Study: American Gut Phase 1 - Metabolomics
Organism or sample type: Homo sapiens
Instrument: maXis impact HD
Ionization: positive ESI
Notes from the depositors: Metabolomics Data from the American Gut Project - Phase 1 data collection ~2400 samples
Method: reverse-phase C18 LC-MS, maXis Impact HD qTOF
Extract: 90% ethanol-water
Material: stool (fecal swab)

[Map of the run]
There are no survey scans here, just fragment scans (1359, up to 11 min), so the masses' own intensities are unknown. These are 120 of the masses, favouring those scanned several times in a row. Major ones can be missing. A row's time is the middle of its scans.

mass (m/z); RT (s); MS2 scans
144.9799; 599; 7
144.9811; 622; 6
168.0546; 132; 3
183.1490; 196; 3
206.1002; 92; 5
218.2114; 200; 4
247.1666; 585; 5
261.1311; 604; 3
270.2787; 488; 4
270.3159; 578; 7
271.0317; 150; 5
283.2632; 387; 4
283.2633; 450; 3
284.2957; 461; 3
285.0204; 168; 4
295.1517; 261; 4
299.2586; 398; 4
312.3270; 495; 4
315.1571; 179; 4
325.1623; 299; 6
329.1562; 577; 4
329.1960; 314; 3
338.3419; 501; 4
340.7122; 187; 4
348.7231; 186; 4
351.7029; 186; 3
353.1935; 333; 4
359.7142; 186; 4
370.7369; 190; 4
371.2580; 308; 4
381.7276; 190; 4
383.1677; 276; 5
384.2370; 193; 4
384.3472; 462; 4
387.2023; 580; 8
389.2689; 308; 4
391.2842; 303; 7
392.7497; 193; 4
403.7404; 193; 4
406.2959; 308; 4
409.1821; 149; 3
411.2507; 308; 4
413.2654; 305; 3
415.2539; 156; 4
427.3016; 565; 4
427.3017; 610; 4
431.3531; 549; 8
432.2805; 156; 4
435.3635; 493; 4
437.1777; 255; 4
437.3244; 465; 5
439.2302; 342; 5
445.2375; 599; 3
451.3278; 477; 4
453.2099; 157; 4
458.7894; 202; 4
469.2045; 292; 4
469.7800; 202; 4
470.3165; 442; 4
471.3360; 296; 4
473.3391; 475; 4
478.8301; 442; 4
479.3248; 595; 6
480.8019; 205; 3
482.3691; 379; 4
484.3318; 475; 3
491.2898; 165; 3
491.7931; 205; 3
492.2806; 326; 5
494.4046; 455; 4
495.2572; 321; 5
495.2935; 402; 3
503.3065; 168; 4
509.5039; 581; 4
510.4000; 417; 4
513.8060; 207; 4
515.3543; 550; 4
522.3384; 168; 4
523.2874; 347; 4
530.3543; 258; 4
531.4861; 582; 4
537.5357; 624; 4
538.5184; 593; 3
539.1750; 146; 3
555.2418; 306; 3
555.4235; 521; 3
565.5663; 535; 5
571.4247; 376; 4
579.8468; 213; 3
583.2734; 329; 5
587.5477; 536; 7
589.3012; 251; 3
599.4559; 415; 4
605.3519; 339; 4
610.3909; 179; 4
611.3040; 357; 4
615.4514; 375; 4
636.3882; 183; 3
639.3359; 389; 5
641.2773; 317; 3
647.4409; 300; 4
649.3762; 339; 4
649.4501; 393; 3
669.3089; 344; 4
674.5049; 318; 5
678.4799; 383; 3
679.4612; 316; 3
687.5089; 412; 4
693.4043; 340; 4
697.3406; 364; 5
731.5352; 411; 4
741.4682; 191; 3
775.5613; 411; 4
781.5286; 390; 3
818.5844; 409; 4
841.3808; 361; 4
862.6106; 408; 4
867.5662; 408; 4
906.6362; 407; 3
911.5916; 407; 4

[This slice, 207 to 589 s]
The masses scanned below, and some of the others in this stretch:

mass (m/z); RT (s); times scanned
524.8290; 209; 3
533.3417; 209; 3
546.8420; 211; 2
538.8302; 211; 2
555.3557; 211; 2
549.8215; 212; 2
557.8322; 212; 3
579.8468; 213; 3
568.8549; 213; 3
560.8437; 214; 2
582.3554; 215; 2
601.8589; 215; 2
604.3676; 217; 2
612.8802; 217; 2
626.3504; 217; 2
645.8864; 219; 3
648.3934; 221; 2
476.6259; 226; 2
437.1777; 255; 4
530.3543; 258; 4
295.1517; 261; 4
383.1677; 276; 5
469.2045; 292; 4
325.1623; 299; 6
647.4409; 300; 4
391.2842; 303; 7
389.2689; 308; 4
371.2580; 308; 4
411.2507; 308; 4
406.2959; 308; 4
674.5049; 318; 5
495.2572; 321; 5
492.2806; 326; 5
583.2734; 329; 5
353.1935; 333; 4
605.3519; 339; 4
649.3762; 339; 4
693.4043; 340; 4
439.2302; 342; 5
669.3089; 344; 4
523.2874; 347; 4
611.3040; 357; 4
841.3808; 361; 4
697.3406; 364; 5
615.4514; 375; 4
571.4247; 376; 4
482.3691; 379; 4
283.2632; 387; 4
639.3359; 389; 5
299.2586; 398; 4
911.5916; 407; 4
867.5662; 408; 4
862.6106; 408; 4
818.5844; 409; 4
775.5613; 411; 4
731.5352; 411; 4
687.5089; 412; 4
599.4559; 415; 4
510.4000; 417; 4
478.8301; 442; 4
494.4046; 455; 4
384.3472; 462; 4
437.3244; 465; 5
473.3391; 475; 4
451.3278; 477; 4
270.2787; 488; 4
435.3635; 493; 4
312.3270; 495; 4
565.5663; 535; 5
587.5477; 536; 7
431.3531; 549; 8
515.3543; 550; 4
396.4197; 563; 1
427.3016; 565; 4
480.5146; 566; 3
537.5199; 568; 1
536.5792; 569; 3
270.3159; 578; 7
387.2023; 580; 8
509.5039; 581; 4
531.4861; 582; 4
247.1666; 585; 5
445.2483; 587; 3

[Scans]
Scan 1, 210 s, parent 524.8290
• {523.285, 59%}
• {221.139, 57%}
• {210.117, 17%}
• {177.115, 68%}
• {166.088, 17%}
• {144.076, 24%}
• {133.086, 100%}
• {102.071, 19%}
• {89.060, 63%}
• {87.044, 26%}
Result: Low-mass fragments fit 144.076 C5H10N3O2+, 89.060 C4H9O2+, 87.044 C4H7O2+. Often a marker: 89.060 (polyethylene glycol unit); isomers are possible.

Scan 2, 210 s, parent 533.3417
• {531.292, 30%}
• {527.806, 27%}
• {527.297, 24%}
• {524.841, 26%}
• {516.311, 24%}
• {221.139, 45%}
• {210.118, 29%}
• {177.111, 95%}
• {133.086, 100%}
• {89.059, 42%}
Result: Low-mass fragments fit 133.086 C6H13O3+, 89.059 C4H9O2+. Often a marker: 133.086 (polyethylene glycol unit), 89.059 (polyethylene glycol unit); isomers are possible.

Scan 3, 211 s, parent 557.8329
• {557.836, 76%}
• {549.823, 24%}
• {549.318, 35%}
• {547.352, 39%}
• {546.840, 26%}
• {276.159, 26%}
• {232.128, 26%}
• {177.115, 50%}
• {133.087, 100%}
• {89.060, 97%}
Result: Low-mass fragments fit 89.060 C4H9O2+. Often a marker: 89.060 (polyethylene glycol unit); isomers are possible.

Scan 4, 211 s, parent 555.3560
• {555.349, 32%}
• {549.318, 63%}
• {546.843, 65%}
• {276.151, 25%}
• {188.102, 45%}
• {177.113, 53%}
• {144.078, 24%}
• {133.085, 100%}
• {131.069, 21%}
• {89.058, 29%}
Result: Ion formula probably C30H51O9+. This scan alone may not settle the call. Some main peaks are unassigned, so the spectrum may be mixed.

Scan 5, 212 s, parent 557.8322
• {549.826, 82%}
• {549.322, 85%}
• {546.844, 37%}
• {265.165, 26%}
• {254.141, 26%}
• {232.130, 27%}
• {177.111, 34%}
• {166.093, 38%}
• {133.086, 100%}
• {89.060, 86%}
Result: Low-mass fragments fit 133.086 C6H13O3+, 89.060 C4H9O2+. Often a marker: 133.086 (polyethylene glycol unit), 89.060 (polyethylene glycol unit); isomers are possible.

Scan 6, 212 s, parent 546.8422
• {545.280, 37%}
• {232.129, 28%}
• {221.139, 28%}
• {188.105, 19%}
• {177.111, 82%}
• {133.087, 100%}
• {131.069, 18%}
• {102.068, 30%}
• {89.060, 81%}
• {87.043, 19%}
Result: Low-mass fragments fit 89.060 C4H9O2+, 87.043 C4H7O2+. Often a marker: 89.060 (polyethylene glycol unit); isomers are possible.

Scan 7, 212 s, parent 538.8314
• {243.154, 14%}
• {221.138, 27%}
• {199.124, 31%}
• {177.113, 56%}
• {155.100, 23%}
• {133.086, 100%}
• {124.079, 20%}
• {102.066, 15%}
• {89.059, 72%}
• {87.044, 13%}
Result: Low-mass fragments fit 89.059 C4H9O2+, 87.044 C4H7O2+. Often a marker: 89.059 (polyethylene glycol unit); isomers are possible.

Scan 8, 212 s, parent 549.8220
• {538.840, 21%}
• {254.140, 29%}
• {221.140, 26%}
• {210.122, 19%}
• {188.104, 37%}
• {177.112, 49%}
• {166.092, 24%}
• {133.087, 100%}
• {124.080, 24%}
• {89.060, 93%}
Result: Low-mass fragments fit 133.087 C6H13O3+, 89.060 C4H9O2+. Often a marker: 133.087 (polyethylene glycol unit), 89.060 (polyethylene glycol unit); isomers are possible.

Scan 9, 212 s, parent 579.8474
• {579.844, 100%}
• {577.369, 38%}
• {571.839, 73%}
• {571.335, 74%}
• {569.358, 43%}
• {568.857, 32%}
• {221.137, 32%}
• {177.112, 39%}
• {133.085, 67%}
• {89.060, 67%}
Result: Low-mass fragments fit 89.060 C4H9O2+. Often a marker: 89.060 (polyethylene glycol unit); isomers are possible.

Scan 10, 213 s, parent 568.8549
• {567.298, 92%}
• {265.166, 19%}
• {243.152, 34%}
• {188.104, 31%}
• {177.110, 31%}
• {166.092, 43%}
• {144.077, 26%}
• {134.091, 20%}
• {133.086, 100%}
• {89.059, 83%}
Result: Low-mass fragments fit 133.086 C6H13O3+, 89.059 C4H9O2+. Often a marker: 133.086 (polyethylene glycol unit), 89.059 (polyethylene glycol unit); isomers are possible.

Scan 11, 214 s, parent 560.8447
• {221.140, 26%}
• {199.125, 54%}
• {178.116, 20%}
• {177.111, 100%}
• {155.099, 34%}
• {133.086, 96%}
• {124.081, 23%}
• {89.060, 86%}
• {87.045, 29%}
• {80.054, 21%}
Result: Low-mass fragments fit 89.060 C4H9O2+, 87.045 C4H7O2+. Often a marker: 89.060 (polyethylene glycol unit); isomers are possible.

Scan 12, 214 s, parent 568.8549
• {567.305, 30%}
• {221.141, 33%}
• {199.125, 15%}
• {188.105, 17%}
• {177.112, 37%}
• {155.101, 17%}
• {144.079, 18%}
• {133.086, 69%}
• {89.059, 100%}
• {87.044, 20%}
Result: Low-mass fragments fit 89.059 C4H9O2+, 87.044 C4H7O2+. Often a marker: 89.059 (polyethylene glycol unit); isomers are possible.

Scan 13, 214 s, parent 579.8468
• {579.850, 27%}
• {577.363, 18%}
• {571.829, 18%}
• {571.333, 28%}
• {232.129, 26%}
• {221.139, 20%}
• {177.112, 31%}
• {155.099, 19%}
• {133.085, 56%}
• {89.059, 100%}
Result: Low-mass fragments fit 89.059 C4H9O2+. Often a marker: 89.059 (polyethylene glycol unit); isomers are possible.

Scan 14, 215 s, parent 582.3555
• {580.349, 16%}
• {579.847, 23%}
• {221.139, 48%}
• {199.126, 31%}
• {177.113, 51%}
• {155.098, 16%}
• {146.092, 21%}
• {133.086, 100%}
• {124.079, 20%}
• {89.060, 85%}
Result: Low-mass fragments fit 146.092 C5H12N3O2+, 133.086 C6H13O3+, 89.060 C4H9O2+. Often a marker: 133.086 (polyethylene glycol unit), 89.060 (polyethylene glycol unit); isomers are possible.

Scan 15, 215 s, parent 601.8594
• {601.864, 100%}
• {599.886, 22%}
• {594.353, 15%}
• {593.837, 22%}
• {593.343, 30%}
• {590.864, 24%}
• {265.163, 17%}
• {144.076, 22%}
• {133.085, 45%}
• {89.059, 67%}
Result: Low-mass fragments fit 144.076 C5H10N3O2+, 89.059 C4H9O2+. Often a marker: 89.059 (polyethylene glycol unit); isomers are possible.

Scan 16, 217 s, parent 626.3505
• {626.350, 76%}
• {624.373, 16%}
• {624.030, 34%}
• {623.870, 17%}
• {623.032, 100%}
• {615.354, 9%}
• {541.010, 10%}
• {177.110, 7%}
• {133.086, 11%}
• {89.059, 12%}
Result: Ion formula probably C30H53NNaO11+. This ion alone may not settle the call. Some main peaks are unassigned, so the spectrum may be mixed.

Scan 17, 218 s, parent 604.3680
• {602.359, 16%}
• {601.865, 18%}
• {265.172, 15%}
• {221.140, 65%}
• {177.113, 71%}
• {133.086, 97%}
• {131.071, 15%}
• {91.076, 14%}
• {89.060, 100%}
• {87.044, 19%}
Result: Ion formula probably C30H54NO11+. This scan alone may not settle the call. Estimated probability 0.85.
Peaks:
  m/z 87.044 C4H7O2+
  m/z 89.060 C4H9O2+
  m/z 91.076 C4H11O2+
  m/z 131.071 C6H11O3+
  m/z 133.086 C6H13O3+
  m/z 177.113 C8H17O4+
  m/z 221.140 C13H19NO2+•

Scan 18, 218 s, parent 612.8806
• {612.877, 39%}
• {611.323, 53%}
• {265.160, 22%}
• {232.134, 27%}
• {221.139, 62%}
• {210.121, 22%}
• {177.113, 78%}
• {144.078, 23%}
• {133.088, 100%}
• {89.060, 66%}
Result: Low-mass fragments fit 89.060 C4H9O2+. Often a marker: 89.060 (polyethylene glycol unit); isomers are possible.

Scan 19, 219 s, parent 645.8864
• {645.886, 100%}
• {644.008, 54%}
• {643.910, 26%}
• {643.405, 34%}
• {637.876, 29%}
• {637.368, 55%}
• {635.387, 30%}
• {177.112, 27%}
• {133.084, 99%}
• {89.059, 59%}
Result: Low-mass fragments fit 89.059 C4H9O2+. Often a marker: 89.059 (polyethylene glycol unit); isomers are possible.

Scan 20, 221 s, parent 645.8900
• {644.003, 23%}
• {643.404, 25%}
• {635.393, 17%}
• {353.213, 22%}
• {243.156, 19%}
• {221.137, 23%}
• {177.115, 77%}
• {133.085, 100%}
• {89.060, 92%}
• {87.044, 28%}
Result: Low-mass fragments fit 89.060 C4H9O2+, 87.044 C4H7O2+. Often a marker: 89.060 (polyethylene glycol unit); isomers are possible.

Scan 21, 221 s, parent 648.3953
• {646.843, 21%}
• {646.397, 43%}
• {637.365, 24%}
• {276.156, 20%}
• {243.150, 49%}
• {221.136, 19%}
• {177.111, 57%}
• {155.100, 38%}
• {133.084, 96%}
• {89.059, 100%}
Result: Ion formula probably C32H58NO12+. This scan alone may not settle the call. Some main peaks are unassigned, so the spectrum may be mixed.

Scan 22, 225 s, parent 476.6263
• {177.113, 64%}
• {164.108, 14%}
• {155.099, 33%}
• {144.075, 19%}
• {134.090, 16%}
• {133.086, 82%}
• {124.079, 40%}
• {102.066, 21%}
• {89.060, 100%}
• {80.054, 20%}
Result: Low-mass fragments fit 133.086 C6H13O3+, 89.060 C4H9O2+. Often a marker: 133.086 (polyethylene glycol unit), 89.060 (polyethylene glycol unit); isomers are possible.

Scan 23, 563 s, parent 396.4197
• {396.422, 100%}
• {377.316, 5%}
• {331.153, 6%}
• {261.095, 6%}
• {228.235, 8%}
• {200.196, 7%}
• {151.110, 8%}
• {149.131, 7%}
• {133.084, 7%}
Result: Ion formula probably C26H54NO+. This scan alone may not settle the call.

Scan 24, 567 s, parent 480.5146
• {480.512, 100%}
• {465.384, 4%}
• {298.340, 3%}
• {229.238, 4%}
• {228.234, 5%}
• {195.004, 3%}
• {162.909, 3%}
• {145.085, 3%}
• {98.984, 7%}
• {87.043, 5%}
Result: Ion formula probably C32H66NO+. This scan alone may not settle the call.

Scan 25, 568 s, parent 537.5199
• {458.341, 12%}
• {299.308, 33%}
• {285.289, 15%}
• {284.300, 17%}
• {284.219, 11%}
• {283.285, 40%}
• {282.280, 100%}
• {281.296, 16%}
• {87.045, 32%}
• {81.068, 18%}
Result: Unassigned.

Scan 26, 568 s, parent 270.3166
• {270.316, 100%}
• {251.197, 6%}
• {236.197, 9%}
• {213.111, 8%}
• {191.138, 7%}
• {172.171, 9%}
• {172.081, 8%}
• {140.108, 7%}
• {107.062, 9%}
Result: Ion formula probably C18H40N+. This scan alone may not settle the call.

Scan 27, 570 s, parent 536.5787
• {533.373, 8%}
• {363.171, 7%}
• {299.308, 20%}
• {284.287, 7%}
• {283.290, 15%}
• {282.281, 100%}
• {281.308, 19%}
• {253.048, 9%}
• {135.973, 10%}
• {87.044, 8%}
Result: Ion formula probably C36H74NO+. This scan alone may not settle the call.

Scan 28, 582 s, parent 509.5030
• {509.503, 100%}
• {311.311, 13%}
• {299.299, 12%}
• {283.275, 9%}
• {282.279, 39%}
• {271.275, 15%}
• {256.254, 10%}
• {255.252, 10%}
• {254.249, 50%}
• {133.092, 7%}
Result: Ion formula probably C32H65N2O2+. This scan alone may not settle the call.

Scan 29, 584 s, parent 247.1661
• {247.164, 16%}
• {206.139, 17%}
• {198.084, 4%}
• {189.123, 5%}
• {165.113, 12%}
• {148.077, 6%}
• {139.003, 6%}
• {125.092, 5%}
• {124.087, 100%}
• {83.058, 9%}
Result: Ion formula probably C12H19N6+. This scan alone may not settle the call. Estimated probability 0.90.
Peaks:
  m/z 124.087 C6H10N3+
  m/z 165.113 C8H13N4+ loss of C4H6N2
  m/z 206.139 C10H16N5+ loss of C2H3N
  m/z 247.164 C12H19N6+ precursor

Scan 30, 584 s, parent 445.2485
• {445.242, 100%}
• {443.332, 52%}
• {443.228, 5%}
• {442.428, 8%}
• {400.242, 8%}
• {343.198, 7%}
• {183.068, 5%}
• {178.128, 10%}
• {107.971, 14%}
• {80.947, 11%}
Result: No annotation.

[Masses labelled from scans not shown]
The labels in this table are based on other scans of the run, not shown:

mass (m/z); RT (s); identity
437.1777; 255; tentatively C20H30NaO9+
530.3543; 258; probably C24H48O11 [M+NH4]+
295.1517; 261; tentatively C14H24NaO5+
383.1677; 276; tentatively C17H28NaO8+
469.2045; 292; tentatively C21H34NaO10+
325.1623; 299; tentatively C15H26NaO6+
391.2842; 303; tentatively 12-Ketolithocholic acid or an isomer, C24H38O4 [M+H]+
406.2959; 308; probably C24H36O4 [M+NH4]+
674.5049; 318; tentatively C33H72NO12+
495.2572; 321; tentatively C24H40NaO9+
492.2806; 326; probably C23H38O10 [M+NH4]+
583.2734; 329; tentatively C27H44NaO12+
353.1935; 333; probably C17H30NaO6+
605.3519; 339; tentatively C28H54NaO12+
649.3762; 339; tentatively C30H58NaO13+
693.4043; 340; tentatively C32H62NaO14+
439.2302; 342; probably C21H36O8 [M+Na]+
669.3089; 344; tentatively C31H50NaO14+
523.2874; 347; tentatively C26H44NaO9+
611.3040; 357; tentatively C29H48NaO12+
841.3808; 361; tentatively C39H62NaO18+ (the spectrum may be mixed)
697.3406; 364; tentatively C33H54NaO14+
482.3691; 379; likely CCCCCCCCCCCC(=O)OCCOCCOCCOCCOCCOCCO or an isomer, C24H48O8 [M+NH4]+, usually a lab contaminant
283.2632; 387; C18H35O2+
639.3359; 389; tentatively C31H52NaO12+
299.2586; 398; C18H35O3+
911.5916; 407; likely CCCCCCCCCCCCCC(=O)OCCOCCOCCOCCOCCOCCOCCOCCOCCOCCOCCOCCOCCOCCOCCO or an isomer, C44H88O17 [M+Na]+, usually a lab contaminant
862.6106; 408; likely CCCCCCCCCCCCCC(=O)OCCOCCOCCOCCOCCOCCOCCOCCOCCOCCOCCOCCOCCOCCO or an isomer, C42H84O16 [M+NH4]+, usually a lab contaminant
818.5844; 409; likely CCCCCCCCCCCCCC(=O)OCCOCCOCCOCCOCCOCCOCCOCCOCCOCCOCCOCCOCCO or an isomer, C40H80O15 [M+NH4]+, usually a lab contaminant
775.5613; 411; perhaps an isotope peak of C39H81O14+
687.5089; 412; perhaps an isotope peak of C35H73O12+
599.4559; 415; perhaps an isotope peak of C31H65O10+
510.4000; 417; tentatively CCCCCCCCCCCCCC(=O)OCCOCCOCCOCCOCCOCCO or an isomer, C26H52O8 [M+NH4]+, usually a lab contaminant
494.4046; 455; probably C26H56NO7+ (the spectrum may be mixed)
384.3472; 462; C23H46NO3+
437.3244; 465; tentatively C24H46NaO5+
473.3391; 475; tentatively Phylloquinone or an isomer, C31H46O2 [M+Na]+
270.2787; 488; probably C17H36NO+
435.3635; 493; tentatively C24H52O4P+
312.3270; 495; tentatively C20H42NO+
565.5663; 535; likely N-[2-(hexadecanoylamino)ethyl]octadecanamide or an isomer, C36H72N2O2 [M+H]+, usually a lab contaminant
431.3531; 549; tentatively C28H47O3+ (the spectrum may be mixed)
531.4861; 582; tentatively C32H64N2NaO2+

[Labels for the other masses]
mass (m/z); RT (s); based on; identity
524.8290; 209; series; likely a PEG-type polymer or detergent, in a series with steps of C2H4O
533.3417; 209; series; likely a PEG-type polymer or detergent, in a series with steps of C2H4O
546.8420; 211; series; likely a PEG-type polymer or detergent, in a series with steps of C2H4O
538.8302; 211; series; likely a PEG-type polymer or detergent, in a series with steps of C2H4O
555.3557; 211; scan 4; tentatively C30H51O9+ (the spectrum may be mixed), in a PEG-type series, so probably a contaminant
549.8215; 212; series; likely a PEG-type polymer or detergent, in a series with steps of C2H4O
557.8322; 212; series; likely a PEG-type polymer or detergent, in a series with steps of C2H4O
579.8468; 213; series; likely a PEG-type polymer or detergent, in a series with steps of C2H4O
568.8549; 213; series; likely a PEG-type polymer or detergent, in a series with steps of C2H4O
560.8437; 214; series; likely a PEG-type polymer or detergent, in a series with steps of C2H4O
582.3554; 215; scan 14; unknown
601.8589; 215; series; likely a PEG-type polymer or detergent, in a series with steps of C2H4O
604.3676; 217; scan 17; tentatively C30H54NO11+
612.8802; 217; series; likely a PEG-type polymer or detergent, in a series with steps of C2H4O
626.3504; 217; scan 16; tentatively C30H53NNaO11+ (the spectrum may be mixed)
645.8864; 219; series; likely a PEG-type polymer or detergent, in a series with steps of C2H4O
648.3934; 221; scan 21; tentatively C32H58NO12+ (the spectrum may be mixed)
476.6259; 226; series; likely a PEG-type polymer or detergent, in a series with steps of C2H4O
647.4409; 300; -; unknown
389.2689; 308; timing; probably [M+H]+ of the molecule that gives 406.2959 (C24H36O4)
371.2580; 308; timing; probably [M+H-H2O]+ of the molecule that gives 406.2959 (C24H36O4)
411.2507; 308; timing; probably [M+Na]+ of the molecule that gives 406.2959 (C24H36O4)
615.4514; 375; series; likely a PEG-type polymer or detergent, in a series with steps of C2H4O
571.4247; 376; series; likely a PEG-type polymer or detergent, in a series with steps of C2H4O
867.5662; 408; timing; probably [M+Na]+ of the molecule that gives 862.6106 (C42H84O16), usually a lab contaminant
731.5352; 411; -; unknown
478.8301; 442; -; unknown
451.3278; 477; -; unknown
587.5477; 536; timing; probably [M+Na]+ of the molecule that gives 565.5663 (likely N-[2-(hexadecanoylamino)ethyl]octadecanamide or an isomer), usually a lab contaminant
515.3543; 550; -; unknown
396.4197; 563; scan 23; tentatively C26H54NO+
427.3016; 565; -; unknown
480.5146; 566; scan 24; tentatively C32H66NO+
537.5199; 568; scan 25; unknown
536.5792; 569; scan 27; tentatively C36H74NO+
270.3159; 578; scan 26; tentatively C18H40N+
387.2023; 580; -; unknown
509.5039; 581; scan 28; tentatively C32H65N2O2+
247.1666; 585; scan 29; tentatively C12H19N6+
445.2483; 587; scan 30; unknown

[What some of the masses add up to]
- At 308 s, 4 masses probably come from one molecule, C24H36O4: 406.2959 [M+NH4]+, 389.2689 [M+H]+, 411.2507 [M+Na]+ and 371.2580 [M+H-H2O]+.
- At 408 s, 2 masses probably come from one molecule, likely CCCCCCCCCCCCCC(=O)OCCOCCOCCOCCOCCOCCOCCOCCOCCOCCOCCOCCOCCOCCO or an isomer (C42H84O16), usually a lab contaminant: 862.6106 [M+NH4]+ and 867.5662 [M+Na]+.
- At 535 s, 2 masses probably come from one molecule, likely N-[2-(hexadecanoylamino)ethyl]octadecanamide or an isomer (C36H72N2O2), usually a lab contaminant: 565.5663 [M+H]+ and 587.5477 [M+Na]+.